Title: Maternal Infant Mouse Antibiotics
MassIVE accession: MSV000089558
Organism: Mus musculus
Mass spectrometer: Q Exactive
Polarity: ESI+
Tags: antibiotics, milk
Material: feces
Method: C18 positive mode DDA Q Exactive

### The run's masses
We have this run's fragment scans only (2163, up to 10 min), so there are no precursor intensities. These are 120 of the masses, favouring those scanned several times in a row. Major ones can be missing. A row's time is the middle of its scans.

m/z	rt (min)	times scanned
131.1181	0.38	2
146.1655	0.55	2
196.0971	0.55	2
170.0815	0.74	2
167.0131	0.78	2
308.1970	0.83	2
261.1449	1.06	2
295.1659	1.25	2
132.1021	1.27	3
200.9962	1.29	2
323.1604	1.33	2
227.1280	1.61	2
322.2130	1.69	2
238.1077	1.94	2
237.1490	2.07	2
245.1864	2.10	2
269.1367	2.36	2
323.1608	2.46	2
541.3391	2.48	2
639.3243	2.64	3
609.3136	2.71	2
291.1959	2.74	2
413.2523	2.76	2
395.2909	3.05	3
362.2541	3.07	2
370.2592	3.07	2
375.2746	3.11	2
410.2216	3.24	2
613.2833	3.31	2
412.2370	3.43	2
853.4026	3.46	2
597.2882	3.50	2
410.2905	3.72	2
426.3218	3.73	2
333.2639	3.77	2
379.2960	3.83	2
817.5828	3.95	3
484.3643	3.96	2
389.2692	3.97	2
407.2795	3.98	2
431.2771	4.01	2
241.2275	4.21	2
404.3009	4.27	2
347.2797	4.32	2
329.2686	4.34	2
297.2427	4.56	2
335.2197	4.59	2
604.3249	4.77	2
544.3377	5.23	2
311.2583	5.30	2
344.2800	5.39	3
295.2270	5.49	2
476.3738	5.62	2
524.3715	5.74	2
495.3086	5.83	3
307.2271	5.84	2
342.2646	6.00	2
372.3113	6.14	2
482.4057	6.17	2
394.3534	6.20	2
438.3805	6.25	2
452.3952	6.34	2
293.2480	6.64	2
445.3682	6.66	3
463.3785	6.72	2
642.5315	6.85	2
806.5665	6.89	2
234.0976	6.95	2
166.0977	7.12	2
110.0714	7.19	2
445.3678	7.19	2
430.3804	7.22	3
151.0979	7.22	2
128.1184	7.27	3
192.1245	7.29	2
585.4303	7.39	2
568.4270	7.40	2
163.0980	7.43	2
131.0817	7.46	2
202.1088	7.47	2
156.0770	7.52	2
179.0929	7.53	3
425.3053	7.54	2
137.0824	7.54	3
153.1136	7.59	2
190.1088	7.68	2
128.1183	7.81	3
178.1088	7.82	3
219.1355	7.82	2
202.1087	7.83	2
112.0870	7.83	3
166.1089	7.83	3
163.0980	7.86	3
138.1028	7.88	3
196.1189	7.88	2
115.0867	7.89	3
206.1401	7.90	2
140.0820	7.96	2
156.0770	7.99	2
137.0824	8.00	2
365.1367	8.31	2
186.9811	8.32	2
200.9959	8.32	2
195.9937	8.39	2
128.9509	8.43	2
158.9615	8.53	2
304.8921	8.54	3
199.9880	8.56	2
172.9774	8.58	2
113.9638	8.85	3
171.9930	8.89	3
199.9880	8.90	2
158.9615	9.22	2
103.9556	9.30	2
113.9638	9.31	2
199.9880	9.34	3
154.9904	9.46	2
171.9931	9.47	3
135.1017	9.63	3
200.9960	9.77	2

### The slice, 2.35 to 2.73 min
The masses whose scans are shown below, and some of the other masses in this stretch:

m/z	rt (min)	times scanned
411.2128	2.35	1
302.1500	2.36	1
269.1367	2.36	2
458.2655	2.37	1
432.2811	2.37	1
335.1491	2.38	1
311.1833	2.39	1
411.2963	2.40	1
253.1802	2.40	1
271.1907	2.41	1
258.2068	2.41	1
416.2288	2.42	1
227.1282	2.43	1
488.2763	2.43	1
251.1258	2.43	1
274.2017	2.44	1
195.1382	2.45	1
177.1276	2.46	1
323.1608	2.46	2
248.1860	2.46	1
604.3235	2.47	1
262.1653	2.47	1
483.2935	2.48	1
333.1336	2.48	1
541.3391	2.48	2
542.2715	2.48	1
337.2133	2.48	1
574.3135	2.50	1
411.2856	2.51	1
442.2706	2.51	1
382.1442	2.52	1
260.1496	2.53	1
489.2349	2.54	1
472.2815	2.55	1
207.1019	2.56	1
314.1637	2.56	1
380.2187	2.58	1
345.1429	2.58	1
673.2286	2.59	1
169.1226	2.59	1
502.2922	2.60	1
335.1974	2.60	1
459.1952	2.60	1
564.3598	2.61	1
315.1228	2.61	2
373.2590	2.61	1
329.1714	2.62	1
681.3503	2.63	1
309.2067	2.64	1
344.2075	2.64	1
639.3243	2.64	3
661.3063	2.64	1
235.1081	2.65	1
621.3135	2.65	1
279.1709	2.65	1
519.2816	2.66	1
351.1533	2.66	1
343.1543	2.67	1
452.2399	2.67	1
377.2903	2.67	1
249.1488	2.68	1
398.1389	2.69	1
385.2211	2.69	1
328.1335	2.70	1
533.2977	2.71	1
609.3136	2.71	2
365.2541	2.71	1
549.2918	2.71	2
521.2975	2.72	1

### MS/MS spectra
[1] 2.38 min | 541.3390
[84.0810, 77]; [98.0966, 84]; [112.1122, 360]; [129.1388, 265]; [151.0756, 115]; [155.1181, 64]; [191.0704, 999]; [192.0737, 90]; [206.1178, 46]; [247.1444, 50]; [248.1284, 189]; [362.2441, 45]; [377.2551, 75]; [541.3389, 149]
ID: Fragments: 248.1284 C14H18NO3+, 191.0704 C11H11O3+, 151.0756 C9H11O2+, 129.1388 C7H17N2+, 112.1122 C7H14N+, 98.0966 C6H12N+. Ion C30H45N4O5+, likely [M+H]+ of C30H44N4O5; structure open.

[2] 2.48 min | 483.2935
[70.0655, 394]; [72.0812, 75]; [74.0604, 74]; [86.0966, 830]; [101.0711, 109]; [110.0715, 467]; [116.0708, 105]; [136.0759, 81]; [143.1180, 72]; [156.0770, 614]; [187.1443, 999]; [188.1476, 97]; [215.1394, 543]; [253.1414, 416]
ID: Low-mass fragments fit 156.0770 C6H10N3O2+, 110.0715 C5H8N3+, 101.0711 C4H9N2O+, 86.0966 C5H12N+, 70.0655 C4H8N+. Possible markers: 110.0715 (histidine immonium), 86.0966 (leucine or isoleucine immonium), 70.0655 (proline immonium). Candidate ion formulas, none certain: C22H39N6O6+, score 0.23. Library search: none.

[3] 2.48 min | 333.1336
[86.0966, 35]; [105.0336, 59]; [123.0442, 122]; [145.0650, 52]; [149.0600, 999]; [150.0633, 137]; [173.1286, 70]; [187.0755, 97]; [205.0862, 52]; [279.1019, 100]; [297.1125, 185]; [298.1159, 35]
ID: Mass differences fit 2 H2O to 297.1125, 3 H2O to 279.1019. Best ion formula, uncertain: C18H21O6+.

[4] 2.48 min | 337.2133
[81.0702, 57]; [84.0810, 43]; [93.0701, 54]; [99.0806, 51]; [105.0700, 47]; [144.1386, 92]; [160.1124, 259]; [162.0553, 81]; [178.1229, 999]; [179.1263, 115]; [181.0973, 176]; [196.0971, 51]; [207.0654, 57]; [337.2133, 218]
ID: Fragment formulas: 181.0973 C9H13N2O2+, 178.1229 C11H16NO+, 162.0553 C9H8NO2+, 160.1124 C11H14N+, 144.1386 C8H18NO+, 81.0702 C6H9+. Ion C18H29N2O4+, likely [M+H]+ of C18H28N2O4; structure open.

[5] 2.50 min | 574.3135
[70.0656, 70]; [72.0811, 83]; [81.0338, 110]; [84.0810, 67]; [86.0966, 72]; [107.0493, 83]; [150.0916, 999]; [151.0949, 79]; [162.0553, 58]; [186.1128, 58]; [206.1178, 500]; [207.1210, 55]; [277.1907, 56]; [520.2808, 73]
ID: Low-mass fragments fit 150.0916 C9H12NO+, 107.0493 C7H7O+, 86.0966 C5H12N+, 81.0338 C5H5O+, 72.0811 C4H10N+. Candidate ion formulas, none certain: C30H44N3O8+, score 0.21. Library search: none.

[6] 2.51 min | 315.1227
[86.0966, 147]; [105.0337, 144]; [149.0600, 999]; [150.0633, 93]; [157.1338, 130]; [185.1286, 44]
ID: Low-mass fragments fit 157.1338 C8H17N2O+, 86.0966 C5H12N+. Formula: undetermined. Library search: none.

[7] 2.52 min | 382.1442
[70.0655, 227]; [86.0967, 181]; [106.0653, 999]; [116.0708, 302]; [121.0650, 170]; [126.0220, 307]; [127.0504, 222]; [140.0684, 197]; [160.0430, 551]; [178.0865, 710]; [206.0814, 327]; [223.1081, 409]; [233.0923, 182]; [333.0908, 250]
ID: Ion C17H24N3O5S+, likely [M+H]+ of C17H23N3O5S; structure open. Class: Carboxylic acids and derivatives. A better scan would help confirm this.
Structure candidates for C17H23N3O5S [M+H]+, most likely first: COC(=O)C(NC(=O)C(N)c1ccccc1)C1NC(C(=O)O)C(C)(C)S1 (in silico), p=11%; something else, p=89%

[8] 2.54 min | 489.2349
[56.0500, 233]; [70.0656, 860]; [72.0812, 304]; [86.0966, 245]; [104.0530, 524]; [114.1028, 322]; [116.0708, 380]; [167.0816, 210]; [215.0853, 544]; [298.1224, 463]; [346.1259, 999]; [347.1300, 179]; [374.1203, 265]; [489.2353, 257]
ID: Low-mass fragments fit 116.0708 C5H10NO2+, 114.1028 C5H12N3+, 86.0966 C5H12N+, 72.0812 C4H10N+, 70.0656 C4H8N+. Possible markers: 86.0966 (leucine or isoleucine immonium), 70.0656 (proline immonium). Formula: undetermined. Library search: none.

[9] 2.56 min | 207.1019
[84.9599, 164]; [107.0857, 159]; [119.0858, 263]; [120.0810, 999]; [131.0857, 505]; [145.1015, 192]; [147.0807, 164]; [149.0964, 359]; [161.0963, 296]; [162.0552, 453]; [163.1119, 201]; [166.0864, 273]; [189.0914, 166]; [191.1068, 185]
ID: Mass differences fit H2O to 189.0914, CO2 to 163.1119, CH2O2 to 161.0963, C2H4O2 to 147.0807. Low-mass fragments fit 163.1119 C11H15O+, 149.0964 C10H13O+, 145.1015 C11H13+, 131.0857 C10H11+, 119.0858 C9H11+. Formula: undetermined. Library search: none.

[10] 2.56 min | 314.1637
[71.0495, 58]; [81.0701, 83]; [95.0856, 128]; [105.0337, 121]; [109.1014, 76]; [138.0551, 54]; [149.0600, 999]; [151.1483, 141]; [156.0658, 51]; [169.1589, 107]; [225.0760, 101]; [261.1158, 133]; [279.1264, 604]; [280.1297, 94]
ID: Mass differences fit H2O + NH3 to 279.1264. Low-mass fragments fit 169.1589 C11H21O+, 151.1483 C11H19+, 109.1014 C8H13+, 95.0856 C7H11+, 81.0701 C6H9+. Candidate ion formulas, none certain: C12H28NO6S+, score 0.10. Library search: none.

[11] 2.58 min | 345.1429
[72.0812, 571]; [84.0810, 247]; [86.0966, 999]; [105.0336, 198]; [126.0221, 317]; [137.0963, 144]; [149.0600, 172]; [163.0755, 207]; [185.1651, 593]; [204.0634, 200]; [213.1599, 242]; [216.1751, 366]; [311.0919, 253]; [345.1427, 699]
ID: Best ion formula, uncertain: C16H22N2NaO5+. This ion alone may not settle the call.

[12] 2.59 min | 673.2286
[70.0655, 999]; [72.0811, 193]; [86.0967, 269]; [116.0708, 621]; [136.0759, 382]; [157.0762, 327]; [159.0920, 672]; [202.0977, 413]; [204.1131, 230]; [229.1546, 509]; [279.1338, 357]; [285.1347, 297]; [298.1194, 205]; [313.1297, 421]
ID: Low-mass fragments fit 159.0920 C10H11N2+, 157.0762 C10H9N2+, 136.0759 C8H10NO+, 116.0708 C5H10NO2+, 70.0655 C4H8N+. Possible markers: 159.0920 (tryptophan immonium), 136.0759 (tyrosine immonium), 70.0655 (proline immonium). Formula: undetermined. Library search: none.

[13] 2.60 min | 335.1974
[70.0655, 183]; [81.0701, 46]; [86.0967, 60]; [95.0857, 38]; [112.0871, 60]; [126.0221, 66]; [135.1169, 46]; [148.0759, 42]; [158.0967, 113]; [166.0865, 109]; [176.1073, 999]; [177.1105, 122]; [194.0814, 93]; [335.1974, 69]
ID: Low-mass fragments fit 166.0865 C9H12NO2+, 158.0967 C11H12N+, 112.0871 C5H10N3+, 86.0967 C5H12N+, 70.0655 C4H8N+. Possible markers: 70.0655 (proline immonium). Formula: undetermined. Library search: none.

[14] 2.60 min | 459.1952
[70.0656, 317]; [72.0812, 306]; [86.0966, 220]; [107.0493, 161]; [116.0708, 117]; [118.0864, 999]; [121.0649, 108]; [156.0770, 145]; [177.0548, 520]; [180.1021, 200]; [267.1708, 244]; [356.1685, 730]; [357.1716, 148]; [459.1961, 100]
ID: Low-mass fragments fit 118.0864 C5H12NO2+, 107.0493 C7H7O+, 86.0966 C5H12N+, 72.0812 C4H10N+, 70.0656 C4H8N+. Possible markers: 86.0966 (leucine or isoleucine immonium), 70.0656 (proline immonium). Formula: undetermined. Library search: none.

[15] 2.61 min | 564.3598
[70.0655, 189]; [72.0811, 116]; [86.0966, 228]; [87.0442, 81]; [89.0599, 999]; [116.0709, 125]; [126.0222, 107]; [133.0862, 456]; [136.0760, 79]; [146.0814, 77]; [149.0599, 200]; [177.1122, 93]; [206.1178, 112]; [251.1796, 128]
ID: Peaks explained: 251.1796 C19H23+, 206.1178 C12H16NO2+, 177.1122 C8H17O4+, 149.0599 C9H9O2+, 133.0862 C6H13O3+, 89.0599 C4H9O2+. Best ion formula, uncertain: C24H54NO13+. Class: Organooxygen compounds.

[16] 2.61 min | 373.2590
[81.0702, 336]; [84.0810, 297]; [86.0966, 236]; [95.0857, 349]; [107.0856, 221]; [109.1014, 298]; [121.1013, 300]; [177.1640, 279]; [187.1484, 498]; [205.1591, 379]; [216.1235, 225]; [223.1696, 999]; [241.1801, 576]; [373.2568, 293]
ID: Low-mass fragments fit 109.1014 C8H13+, 95.0857 C7H11+, 86.0966 C5H12N+, 84.0810 C5H10N+, 81.0702 C6H9+. Possible markers: 86.0966 (leucine or isoleucine immonium), 84.0810 (lysine or pipecolate immonium). Formula: undetermined. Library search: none.

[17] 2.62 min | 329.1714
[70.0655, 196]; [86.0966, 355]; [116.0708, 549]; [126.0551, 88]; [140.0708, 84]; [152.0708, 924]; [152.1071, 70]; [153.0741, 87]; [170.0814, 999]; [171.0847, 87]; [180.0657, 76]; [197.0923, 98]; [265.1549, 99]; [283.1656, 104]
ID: Assigned ions: 283.1656 C14H23N2O4+, 170.0814 C8H12NO3+, 152.0708 C8H10NO2+, 116.0708 C5H10NO2+, 86.0966 C5H12N+, 70.0655 C4H8N+. Ion C15H25N2O6+, likely [M+H]+ of C15H24N2O6; structure open. Class: Carboxylic acids and derivatives.

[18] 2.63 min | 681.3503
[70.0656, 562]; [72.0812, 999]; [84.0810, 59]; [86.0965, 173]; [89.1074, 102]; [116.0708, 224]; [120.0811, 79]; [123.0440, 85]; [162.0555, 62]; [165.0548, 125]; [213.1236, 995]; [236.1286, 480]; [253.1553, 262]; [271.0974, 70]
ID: Low-mass fragments fit 116.0708 C5H10NO2+, 89.1074 C4H13N2+, 86.0965 C5H12N+, 72.0812 C4H10N+, 70.0656 C4H8N+. Possible markers: 86.0965 (leucine or isoleucine immonium), 70.0656 (proline immonium). Formula: undetermined. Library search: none.

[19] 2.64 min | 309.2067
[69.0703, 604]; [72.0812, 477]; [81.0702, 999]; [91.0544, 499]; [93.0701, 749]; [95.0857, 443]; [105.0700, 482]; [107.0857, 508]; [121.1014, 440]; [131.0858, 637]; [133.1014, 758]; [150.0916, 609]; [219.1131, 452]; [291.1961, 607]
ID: Mass differences fit H2O to 291.1961. Low-mass fragments fit 133.1014 C10H13+, 131.0858 C10H11+, 93.0701 C7H9+, 81.0702 C6H9+, 69.0703 C5H9+. Formula: undetermined. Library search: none.

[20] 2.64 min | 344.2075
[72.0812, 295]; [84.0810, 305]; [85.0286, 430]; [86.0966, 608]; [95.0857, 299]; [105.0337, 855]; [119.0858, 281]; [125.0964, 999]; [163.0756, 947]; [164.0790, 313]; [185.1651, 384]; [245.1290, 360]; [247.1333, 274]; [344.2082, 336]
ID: Fragments: 163.0756 C10H11O2+, 125.0964 C8H13O+, 105.0337 C7H5O+. Level 3: CAR 10:2;O2 | C17H29NO6 | [M+H]+.

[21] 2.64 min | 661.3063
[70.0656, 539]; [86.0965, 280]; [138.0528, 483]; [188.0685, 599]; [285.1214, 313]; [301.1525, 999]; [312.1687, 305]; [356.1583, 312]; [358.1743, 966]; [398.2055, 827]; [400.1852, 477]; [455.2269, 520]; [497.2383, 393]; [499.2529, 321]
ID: Assigned ions: 398.2055 C20H29N3NaO4+, 358.1743 C17H25N3NaO4+, 301.1525 C15H22N2NaO3+. Ion C30H46N4NaO11+, likely [M+Na]+ of C30H46N4O11; structure open. Class: Carboxylic acids and derivatives.
Structure candidates for C30H46N4O11 [M+Na]+, most likely first: CC(C)CC(NC(=O)C(NCC(=O)C(O)C(O)C(O)CO)C(C)O)C(=O)NC(Cc1ccccc1)C(=O)N1CCCC1C(=O)O (in silico), p=15%; something else, p=85%

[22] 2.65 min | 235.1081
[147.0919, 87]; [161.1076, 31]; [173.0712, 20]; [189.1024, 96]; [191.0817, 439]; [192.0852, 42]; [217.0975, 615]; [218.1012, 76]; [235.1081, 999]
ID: Mass differences fit H2O to 217.0975, CH2O2 to 189.1024. Tentatively 4-(2-hydroxyethyl)-6,7-dimethyl-1H-quinoxaline-2,3-dione, Cc1cc2[nH]c(=O)c(=O)n(CCO)c2cc1C (C12H14N2O3, [M+H]+).
Structure candidates for C12H14N2O3 [M+H]+, most likely first: 4-(2-hydroxyethyl)-6,7-dimethyl-1H-quinoxaline-2,3-dione, Cc1cc2[nH]c(=O)c(=O)n(CCO)c2cc1C, p=54%; something else, p=46%

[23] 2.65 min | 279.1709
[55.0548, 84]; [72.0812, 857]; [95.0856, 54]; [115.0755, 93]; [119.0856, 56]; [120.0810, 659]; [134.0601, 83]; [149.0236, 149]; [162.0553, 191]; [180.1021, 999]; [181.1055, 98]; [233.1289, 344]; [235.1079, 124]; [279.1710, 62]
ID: Mass differences fit C2H6O to 233.1289. Assigned product ions: 233.1289 C13H17N2O2+, 180.1021 C10H14NO2+, 120.0810 C8H10N+, 72.0812 C4H10N+. Tentatively COC(=O)C(Cc1ccccc1)NC(=O)C(N)C(C)C or a related isomer (C15H22N2O3, [M+H]+). Class: Carboxylic acids and derivatives.

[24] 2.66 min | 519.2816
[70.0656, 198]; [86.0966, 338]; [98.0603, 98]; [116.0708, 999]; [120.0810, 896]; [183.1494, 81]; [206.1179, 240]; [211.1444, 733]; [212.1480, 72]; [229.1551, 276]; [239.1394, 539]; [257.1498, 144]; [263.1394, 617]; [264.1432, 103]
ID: Fragment formulas: 263.1394 C14H19N2O3+, 239.1394 C12H19N2O3+, 211.1444 C11H19N2O2+, 120.0810 C8H10N+, 116.0708 C5H10NO2+, 86.0966 C5H12N+. Ion C26H39N4O7+, likely [M+H]+ of C26H38N4O7; structure open. Class: Carboxylic acids and derivatives.

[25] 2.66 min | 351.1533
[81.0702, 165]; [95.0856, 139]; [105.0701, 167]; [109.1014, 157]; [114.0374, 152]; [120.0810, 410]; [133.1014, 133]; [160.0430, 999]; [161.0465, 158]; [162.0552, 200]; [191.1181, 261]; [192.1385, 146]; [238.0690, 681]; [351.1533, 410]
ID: Comes out with scan 17, and together they fit one molecule, C15H24N2O6, as [M+H]+ there and [M+Na]+ here. So this ion is probably C15H24N2NaO6+.

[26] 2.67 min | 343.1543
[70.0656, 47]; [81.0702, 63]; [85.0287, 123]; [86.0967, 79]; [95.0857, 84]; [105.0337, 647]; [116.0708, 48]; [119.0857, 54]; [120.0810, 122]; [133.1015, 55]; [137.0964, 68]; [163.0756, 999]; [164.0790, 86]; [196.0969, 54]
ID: Low-mass fragments fit 137.0964 C9H13O+, 120.0810 C8H10N+, 95.0857 C7H11+, 86.0967 C5H12N+, 85.0287 C4H5O2+. Formula: undetermined. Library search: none.

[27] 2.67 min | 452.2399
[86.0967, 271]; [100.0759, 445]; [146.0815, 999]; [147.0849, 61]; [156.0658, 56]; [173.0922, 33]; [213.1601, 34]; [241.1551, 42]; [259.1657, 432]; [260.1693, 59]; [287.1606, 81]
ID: Assigned product ions: 259.1657 C12H23N2O4+, 146.0815 C6H12NO3+, 100.0759 C5H10NO+. Ion C22H34N3O7+, likely [M+H]+ of C22H33N3O7; structure open. Class: Carboxylic acids and derivatives.

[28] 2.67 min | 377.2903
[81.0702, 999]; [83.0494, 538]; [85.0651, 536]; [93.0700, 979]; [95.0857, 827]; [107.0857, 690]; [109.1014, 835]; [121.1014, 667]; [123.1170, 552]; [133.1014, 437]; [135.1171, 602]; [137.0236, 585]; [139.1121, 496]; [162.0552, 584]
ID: Low-mass fragments fit 109.1014 C8H13+, 107.0857 C8H11+, 95.0857 C7H11+, 93.0700 C7H9+, 81.0702 C6H9+. Formula: undetermined. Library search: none.

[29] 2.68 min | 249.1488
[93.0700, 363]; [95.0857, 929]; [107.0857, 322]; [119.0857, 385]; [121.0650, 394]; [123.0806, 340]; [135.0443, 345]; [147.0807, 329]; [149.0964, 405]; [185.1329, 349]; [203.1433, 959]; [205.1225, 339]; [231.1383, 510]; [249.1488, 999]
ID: Assigned product ions: 231.1383 C15H19O2+, 203.1433 C14H19O+, 95.0857 C7H11+. Ion formula C15H21O3+; adduct and structure open. May be an in-source fragment.

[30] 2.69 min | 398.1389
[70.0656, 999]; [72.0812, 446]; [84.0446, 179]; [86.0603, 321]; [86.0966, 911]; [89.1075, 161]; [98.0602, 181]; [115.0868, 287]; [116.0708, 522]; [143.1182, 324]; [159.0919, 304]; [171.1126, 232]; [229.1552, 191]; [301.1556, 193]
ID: Peaks explained: 143.1182 C7H15N2O+, 116.0708 C5H10NO2+, 86.0966 C5H12N+, 86.0603 C4H8NO+, 72.0812 C4H10N+, 70.0656 C4H8N+. Best ion formula, uncertain: C17H24N3O6S+.

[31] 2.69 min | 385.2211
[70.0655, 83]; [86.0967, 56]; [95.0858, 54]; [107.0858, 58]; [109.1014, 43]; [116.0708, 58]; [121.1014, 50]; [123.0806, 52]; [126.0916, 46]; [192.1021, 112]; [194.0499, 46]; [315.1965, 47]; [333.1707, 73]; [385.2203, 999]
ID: Low-mass fragments fit 116.0708 C5H10NO2+, 107.0858 C8H11+, 95.0858 C7H11+, 86.0967 C5H12N+, 70.0655 C4H8N+. Possible markers: 86.0967 (leucine or isoleucine immonium), 70.0655 (proline immonium). Formula: undetermined. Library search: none.

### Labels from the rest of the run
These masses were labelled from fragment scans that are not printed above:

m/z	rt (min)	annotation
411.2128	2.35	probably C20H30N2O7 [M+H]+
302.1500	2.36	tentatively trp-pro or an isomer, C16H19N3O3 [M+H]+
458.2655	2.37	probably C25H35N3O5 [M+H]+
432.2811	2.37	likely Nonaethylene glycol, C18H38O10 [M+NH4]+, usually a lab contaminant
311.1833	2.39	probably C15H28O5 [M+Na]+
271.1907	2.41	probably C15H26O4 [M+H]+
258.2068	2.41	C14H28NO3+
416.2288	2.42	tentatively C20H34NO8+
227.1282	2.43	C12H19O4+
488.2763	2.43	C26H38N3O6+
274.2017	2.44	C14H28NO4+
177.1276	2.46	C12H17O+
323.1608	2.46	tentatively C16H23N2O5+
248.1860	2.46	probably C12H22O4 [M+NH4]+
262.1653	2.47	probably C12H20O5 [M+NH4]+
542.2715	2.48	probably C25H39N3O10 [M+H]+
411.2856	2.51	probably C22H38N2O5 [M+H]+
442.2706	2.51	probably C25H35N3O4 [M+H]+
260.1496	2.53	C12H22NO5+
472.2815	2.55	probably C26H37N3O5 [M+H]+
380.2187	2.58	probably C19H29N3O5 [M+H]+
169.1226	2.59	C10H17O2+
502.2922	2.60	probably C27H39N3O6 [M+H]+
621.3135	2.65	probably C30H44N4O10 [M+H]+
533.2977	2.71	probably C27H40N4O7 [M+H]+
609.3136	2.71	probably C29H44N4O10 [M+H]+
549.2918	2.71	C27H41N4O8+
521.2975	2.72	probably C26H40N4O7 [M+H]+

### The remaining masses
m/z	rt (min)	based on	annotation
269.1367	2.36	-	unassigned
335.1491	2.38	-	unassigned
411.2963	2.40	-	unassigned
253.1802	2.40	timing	probably [M+H-H2O]+ of the molecule that gives 271.1907 (C15H26O4)
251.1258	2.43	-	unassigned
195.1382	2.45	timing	probably [M+H-2H2O]+ of the molecule that gives 248.1860 (C12H22O4)
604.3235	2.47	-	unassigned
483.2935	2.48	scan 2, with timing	probably [2M+Na]+ of the molecule that gives 248.1860 (C12H22O4)
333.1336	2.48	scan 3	tentatively C18H21O6+
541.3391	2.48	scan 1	probably C30H44N4O5 [M+H]+
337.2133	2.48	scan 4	probably C18H28N2O4 [M+H]+
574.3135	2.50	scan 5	unassigned
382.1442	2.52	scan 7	probably C17H23N3O5S [M+H]+
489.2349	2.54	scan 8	unassigned
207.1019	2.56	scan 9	unassigned
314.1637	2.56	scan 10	unassigned
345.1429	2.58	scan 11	tentatively C16H22N2NaO5+
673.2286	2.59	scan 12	unassigned
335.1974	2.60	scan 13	unassigned
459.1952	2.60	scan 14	unassigned
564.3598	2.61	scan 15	tentatively C24H54NO13+
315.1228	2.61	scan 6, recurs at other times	unassigned (perhaps background, or a peak's tail)
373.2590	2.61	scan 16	unassigned
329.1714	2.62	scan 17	probably C15H24N2O6 [M+H]+
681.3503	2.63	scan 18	unassigned
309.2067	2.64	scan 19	unassigned
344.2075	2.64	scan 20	CAR 10:2;O2, C17H29NO6 [M+H]+
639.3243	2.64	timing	probably [M+H]+ of the molecule that gives 661.3063 (C30H46N4O11)
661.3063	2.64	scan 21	probably C30H46N4O11 [M+Na]+
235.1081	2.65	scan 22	tentatively 4-(2-hydroxyethyl)-6,7-dimethyl-1H-quinoxaline-2,3-dione, C12H14N2O3 [M+H]+
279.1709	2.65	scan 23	tentatively COC(=O)C(Cc1ccccc1)NC(=O)C(N)C(C)C or an isomer, C15H22N2O3 [M+H]+
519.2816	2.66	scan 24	probably C26H38N4O7 [M+H]+
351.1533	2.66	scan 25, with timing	probably [M+Na]+ of the molecule that gives 329.1714 (C15H24N2O6)
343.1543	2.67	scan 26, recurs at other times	unassigned (perhaps background, or a peak's tail)
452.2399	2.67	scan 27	probably C22H33N3O7 [M+H]+
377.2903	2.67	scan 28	unassigned
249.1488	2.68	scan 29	C15H21O3+
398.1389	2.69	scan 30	tentatively C17H24N3O6S+
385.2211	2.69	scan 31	unassigned
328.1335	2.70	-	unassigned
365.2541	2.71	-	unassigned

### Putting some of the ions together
- At 2.41 min, 2 masses probably come from one molecule, C15H26O4: 271.1907 [M+H]+ and 253.1802 [M+H-H2O]+.
- At 2.46 min, 3 masses probably come from one molecule, C12H22O4: 248.1860 [M+NH4]+, 195.1382 [M+H-2H2O]+ and 483.2935 [2M+Na]+.
- At 2.62 min, 2 masses probably come from one molecule, C15H24N2O6: 329.1714 [M+H]+ and 351.1533 [M+Na]+.
- At 2.64 min, 2 masses probably come from one molecule, C30H46N4O11: 661.3063 [M+Na]+ and 639.3243 [M+H]+.